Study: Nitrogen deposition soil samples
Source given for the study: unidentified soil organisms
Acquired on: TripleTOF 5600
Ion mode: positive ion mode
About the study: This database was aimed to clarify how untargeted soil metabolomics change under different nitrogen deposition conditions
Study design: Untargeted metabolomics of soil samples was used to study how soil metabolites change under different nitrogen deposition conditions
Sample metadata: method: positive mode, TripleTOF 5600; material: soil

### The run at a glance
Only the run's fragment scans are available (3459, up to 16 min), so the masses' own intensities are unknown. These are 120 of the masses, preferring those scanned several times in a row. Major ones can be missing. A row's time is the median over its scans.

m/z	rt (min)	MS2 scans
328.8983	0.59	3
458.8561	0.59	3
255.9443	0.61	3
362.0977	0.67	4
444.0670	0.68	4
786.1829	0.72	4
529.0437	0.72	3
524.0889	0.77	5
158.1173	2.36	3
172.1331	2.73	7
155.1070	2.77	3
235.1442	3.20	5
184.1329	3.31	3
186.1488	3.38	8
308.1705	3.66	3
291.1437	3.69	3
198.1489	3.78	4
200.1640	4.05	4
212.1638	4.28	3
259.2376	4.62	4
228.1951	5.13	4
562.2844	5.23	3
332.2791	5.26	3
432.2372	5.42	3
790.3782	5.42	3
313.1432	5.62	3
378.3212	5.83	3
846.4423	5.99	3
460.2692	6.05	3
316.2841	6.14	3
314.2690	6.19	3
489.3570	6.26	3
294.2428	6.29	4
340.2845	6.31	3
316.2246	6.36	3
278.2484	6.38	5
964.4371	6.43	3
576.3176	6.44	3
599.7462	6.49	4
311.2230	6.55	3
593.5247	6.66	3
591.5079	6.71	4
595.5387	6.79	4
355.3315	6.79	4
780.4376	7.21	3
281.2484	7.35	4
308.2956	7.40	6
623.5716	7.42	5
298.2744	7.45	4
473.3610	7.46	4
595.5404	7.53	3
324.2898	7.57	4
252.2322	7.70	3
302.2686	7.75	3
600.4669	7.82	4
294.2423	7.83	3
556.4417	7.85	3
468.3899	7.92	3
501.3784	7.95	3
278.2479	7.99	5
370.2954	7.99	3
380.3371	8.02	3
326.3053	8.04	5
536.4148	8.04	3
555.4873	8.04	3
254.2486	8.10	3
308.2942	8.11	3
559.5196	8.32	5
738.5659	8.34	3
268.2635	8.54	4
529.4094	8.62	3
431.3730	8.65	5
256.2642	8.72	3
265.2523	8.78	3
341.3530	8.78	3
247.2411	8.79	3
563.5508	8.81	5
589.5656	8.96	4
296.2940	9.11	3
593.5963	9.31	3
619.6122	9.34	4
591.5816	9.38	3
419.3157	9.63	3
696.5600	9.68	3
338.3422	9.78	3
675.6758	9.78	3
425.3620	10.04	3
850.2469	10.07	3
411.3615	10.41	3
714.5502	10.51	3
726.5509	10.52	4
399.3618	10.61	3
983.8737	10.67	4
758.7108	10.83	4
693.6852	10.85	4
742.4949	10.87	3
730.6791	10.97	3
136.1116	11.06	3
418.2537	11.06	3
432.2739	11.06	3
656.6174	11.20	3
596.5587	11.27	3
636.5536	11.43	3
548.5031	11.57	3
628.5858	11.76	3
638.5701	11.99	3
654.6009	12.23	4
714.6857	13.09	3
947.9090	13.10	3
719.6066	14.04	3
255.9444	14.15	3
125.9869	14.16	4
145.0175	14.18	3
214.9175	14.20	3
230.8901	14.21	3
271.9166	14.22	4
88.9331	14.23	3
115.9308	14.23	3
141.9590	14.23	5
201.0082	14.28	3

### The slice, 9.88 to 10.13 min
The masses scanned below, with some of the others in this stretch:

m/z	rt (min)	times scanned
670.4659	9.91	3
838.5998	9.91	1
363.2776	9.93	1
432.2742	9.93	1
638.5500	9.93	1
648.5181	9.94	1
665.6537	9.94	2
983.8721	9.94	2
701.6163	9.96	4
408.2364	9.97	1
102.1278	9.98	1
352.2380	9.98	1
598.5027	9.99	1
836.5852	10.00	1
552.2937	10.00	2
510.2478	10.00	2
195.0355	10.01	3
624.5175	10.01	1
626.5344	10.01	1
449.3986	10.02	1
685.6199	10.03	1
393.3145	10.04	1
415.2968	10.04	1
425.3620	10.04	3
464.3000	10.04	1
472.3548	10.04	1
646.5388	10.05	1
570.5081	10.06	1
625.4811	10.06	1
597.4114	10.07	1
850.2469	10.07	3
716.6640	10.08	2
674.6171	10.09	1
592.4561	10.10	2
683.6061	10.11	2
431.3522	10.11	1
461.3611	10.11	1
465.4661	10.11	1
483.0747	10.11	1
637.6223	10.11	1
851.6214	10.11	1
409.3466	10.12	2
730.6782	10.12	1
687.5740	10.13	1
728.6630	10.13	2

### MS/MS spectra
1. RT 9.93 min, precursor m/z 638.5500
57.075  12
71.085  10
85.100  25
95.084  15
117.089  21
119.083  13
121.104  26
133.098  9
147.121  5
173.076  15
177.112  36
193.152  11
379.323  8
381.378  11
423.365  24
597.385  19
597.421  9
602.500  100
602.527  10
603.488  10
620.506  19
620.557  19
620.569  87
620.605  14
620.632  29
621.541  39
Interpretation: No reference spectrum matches. No formula scored well. Fragments with one fitting formula: 85.100 C6H13+, 71.085 C5H11+.

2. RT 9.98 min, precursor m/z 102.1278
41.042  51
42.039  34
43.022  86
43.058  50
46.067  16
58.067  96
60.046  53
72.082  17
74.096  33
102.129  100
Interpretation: Tentative composition C6H16N+. The call may need more than this one scan. Some main peaks are unassigned, so the spectrum may be mixed.

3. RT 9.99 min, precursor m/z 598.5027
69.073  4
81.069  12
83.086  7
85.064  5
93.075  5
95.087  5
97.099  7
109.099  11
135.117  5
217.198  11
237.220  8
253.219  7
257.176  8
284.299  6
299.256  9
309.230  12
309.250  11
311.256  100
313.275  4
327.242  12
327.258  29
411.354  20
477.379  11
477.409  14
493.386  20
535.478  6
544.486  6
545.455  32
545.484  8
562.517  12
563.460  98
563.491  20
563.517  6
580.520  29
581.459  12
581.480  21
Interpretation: Ion formula C35H68NO6+; adduct and structure open. A better scan would help confirm this.

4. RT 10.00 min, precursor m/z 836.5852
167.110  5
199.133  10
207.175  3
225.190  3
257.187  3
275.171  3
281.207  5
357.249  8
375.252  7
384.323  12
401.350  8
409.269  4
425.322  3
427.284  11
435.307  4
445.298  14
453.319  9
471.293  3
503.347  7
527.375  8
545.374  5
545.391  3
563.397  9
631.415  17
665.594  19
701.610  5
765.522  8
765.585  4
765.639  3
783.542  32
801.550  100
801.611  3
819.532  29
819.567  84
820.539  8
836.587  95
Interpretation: C47H82NO11+; most likely C47H78O11 as [M+NH4]+. No structure assigned. A better scan would help confirm this.
Peaks:
- 199.133 = C11H19O3+
- 375.252 = C23H35O4+
- 427.284 = C27H39O4+
- 445.298 = C27H41O5+
- 453.319 = C33H41O+
- 527.375 = C33H51O5+
- 563.397 = C33H55O7+
- 665.594 = C45H77O3+
- 701.610 = C45H81O5+
- 765.522 = C43H73O11+ (loss of C4H9N)
- 765.585 = C45H81O9+ (loss of C2HNO2)
- 783.542 = C47H75O9+ (loss of 2 H2O + NH3)
- 801.550 = C47H77O10+ (loss of H2O + NH3)
- 819.567 = C47H79O11+ (loss of NH3)
- 836.587 = C47H82NO11+ precursor

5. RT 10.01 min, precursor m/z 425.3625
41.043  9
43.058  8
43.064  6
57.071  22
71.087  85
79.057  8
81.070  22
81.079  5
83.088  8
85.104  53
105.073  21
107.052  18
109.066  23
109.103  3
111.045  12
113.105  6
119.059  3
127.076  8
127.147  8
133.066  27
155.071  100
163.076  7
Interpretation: Likely DINCH, CC(C)CCCCCCOC(=O)C1CCCCC1C(=O)OCCCCCCC(C)C (C26H48O4, [M+H]+). Likely class: Fatty Acyls.
Ranked candidates for C26H48O4 [M+H]+:
- DINCH, CC(C)CCCCCCOC(=O)C1CCCCC1C(=O)OCCCCCCC(C)C (0.75)
- CC(C)CCCCCCCOC(=O)C1CCCCC1C(=O)OCCCCCC(C)C (0.06)
- CC(C)CCCCCCCCCCOC(=O)C1CCCCC1C(=O)OCCC(C)C (0.03)
- not listed (0.16)
Peaks:
- 71.087 = C5H11+ (piece *CCC(C)C)
- 81.070 = C6H9+
- 109.066 = C7H9O+
- 111.045 = C6H7O2+
- 127.076 = C7H11O2+
- 127.147 = C9H19+ (piece *CCCCCCC(C)C)
- 133.066 = C9H9O+
- 155.071 = C8H11O3+
- 163.076 = C10H11O2+

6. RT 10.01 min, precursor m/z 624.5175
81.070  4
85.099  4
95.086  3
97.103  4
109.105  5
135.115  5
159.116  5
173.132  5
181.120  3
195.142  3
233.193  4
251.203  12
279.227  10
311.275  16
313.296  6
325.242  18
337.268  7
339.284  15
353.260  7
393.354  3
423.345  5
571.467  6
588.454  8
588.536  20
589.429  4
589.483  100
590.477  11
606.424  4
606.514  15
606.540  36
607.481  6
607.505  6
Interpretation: Ion formula C37H70NO6+; adduct and structure open.
Peaks:
- 159.116 = C12H15+
- 173.132 = C13H17+
- 251.203 = C16H27O2+
- 311.275 = C23H35+
- 325.242 = C22H31NO+•
- 423.345 = C26H47O4+
- 589.483 = C37H65O5+ (loss of H2O + NH3)
- 590.477 = C36H64NO5+
- 606.514 = C37H68NO5+ (loss of H2O)

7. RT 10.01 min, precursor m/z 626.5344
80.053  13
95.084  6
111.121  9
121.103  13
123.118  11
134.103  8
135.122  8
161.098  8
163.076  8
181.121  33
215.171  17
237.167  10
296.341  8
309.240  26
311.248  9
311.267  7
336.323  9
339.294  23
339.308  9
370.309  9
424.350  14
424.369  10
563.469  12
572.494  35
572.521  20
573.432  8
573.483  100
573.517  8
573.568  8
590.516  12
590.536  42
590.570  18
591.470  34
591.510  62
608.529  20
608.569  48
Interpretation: Tentative composition C37H72NO6+.

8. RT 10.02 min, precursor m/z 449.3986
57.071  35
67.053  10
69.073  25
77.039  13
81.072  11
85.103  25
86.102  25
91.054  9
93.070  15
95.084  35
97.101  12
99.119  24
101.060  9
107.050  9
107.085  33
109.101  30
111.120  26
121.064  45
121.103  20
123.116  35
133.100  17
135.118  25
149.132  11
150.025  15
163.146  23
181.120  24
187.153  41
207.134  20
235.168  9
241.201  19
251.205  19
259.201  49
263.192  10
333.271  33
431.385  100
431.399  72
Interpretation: Tentative composition C29H53O3+.

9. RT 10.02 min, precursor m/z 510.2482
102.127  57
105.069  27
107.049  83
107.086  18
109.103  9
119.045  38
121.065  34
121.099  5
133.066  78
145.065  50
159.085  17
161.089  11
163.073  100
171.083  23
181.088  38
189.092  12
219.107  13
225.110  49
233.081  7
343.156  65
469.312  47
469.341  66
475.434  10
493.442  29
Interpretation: Tentative composition C29H36NO7+. This ion alone may not settle the call.
Peaks:
- 102.127 = C6H16N+
- 105.069 = C8H9+
- 107.049 = C7H7O+
- 107.086 = C8H11+
- 121.065 = C8H9O+
- 133.066 = C9H9O+
- 145.065 = C10H9O+
- 181.088 = C13H11N+•
- 189.092 = C12H13O2+
- 233.081 = C13H13O4+
- 343.156 = C20H23O5+

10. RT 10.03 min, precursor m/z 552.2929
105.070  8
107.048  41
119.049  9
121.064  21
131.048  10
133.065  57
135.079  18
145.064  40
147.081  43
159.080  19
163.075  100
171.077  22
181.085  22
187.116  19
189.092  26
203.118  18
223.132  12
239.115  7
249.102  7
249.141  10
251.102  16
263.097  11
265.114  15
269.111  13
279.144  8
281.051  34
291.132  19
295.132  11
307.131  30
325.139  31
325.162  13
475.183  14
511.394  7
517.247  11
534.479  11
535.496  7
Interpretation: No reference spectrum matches. No formula scored well. Fragments with one fitting formula: 105.070 C8H9+.

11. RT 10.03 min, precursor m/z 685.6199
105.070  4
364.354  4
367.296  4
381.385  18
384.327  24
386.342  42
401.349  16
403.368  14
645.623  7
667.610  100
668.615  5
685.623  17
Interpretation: C44H81N2O3+; most likely C44H80N2O3 as [M+H]+. No structure assigned.

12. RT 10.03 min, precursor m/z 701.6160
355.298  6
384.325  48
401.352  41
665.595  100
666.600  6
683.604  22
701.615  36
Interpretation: Tentatively CCCCCCC(O)CCCCCCCCCCC(=O)NCc1cccc(CNC(=O)CCCCCCCCCCC(O)CCCCCC)c1 or a related isomer (C44H80N2O4, [M+H]+).
Peaks:
- 355.298 = C20H39N2O3+
- 384.325 = C26H42NO+
- 401.352 = C26H45N2O+
- 665.595 = C44H77N2O2+ (loss of 2 H2O)
- 701.615 = C44H81N2O4+ precursor

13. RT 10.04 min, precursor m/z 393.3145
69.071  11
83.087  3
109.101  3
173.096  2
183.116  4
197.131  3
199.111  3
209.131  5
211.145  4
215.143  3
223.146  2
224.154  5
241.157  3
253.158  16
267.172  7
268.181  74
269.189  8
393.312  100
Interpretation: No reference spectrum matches. Tentative formulas, best first: C28H41O+, score 0.82. Under C28H41O+: fragment formulas: 269.189 C19H25O+, 253.158 C18H21O+, 215.143 C15H19O+, 209.131 C16H17+, 183.116 C14H15+, 109.101 C8H13+, 69.071 C5H9+.

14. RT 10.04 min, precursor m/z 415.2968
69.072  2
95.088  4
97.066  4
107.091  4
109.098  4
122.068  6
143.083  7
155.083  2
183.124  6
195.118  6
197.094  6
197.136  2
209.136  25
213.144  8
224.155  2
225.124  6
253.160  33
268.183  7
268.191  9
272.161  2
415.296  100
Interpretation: [M+Na]+ of C28H40O; best candidate, uncertain: Ergosta-4,6,8(14),22-tetraen-3-one, CC(C)C(C)C=CC(C)C1CCC2=C3C=CC4=CC(=O)CCC4(C)C3CCC21C. This ion alone may not settle the call.
Peaks:
- 97.066 = C6H9O+
- 195.118 = C15H15+
- 197.094 = C12H14NaO+
- 225.124 = C14H18NaO+
- 253.160 = C18H21O+
- 268.183 = C19H24O+•
- 415.296 = C28H40NaO+ precursor

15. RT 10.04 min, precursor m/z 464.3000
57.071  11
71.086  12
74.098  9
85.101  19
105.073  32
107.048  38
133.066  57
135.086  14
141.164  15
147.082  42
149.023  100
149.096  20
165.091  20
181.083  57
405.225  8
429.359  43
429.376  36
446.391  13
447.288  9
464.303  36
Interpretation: Tentative composition C26H42NO6+.
Peaks:
- 57.071 = C4H9+
- 71.086 = C5H11+
- 85.101 = C6H13+
- 107.048 = C7H7O+
- 133.066 = C9H9O+
- 141.164 = C10H21+
- 147.082 = C10H11O+
- 149.023 = C8H5O3+
- 149.096 = C10H13O+
- 165.091 = C10H13O2+
- 464.303 = C26H42NO6+ precursor

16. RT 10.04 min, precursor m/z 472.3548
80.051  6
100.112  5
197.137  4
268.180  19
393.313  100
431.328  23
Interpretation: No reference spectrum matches. Tentative formulas, best first: C26H51NO4P+, score 0.41. Fragments with one fitting formula: 80.051 C5H6N+.

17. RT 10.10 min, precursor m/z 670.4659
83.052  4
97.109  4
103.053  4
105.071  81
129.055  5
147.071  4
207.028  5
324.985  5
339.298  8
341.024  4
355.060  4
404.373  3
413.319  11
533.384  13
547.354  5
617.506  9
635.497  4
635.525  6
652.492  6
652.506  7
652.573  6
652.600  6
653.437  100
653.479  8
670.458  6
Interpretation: Tentative composition C40H64NO7+. A better scan would help confirm this.

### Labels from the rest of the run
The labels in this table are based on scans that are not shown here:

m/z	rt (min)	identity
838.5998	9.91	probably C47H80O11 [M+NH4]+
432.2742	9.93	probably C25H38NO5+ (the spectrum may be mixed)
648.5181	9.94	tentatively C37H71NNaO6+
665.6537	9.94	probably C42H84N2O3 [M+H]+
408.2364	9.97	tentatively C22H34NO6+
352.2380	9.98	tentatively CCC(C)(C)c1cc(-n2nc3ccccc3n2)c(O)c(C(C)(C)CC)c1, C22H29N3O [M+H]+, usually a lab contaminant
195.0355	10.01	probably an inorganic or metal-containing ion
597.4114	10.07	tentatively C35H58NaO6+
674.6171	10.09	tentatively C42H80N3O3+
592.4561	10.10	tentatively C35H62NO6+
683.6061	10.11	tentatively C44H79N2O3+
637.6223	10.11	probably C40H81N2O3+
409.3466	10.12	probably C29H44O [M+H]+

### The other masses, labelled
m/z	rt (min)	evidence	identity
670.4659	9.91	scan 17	tentatively C40H64NO7+
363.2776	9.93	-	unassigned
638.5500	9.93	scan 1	unassigned
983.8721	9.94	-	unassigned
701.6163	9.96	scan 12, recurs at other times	tentatively CCCCCCC(O)CCCCCCCCCCC(=O)NCc1cccc(CNC(=O)CCCCCCCCCCC(O)CCCCCC)c1 or an isomer, C44H80N2O4 [M+H]+, usually a lab contaminant (perhaps background, or a peak's tail)
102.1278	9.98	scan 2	tentatively C6H16N+ (the spectrum may be mixed)
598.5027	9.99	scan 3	probably C35H68NO6+
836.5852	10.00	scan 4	probably C47H78O11 [M+NH4]+
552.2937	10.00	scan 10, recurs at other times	unassigned (perhaps background, or a peak's tail)
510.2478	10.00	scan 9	tentatively C29H36NO7+
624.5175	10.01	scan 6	C37H70NO6+
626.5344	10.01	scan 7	tentatively C37H72NO6+
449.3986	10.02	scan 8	tentatively C29H53O3+
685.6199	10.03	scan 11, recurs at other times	probably C44H80N2O3 [M+H]+ (perhaps background, or a peak's tail)
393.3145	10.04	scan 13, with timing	probably [M+H]+ of the molecule that gives 415.2968 (tentatively Ergosta-4,6,8(14),22-tetraen-3-one)
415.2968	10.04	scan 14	tentatively Ergosta-4,6,8(14),22-tetraen-3-one, C28H40O [M+Na]+
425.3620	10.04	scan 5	likely DINCH, C26H48O4 [M+H]+, usually a lab contaminant
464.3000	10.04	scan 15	tentatively C26H42NO6+
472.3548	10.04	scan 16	unassigned
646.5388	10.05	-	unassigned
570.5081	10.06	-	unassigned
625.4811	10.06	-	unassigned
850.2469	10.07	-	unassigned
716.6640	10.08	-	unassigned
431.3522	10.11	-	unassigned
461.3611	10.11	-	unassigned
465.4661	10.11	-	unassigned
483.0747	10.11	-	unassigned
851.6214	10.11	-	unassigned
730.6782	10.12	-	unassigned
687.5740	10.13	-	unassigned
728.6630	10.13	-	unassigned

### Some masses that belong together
- At 10.04 min, 2 masses probably come from one molecule, tentatively Ergosta-4,6,8(14),22-tetraen-3-one (C28H40O): 415.2968 [M+Na]+ and 393.3145 [M+H]+.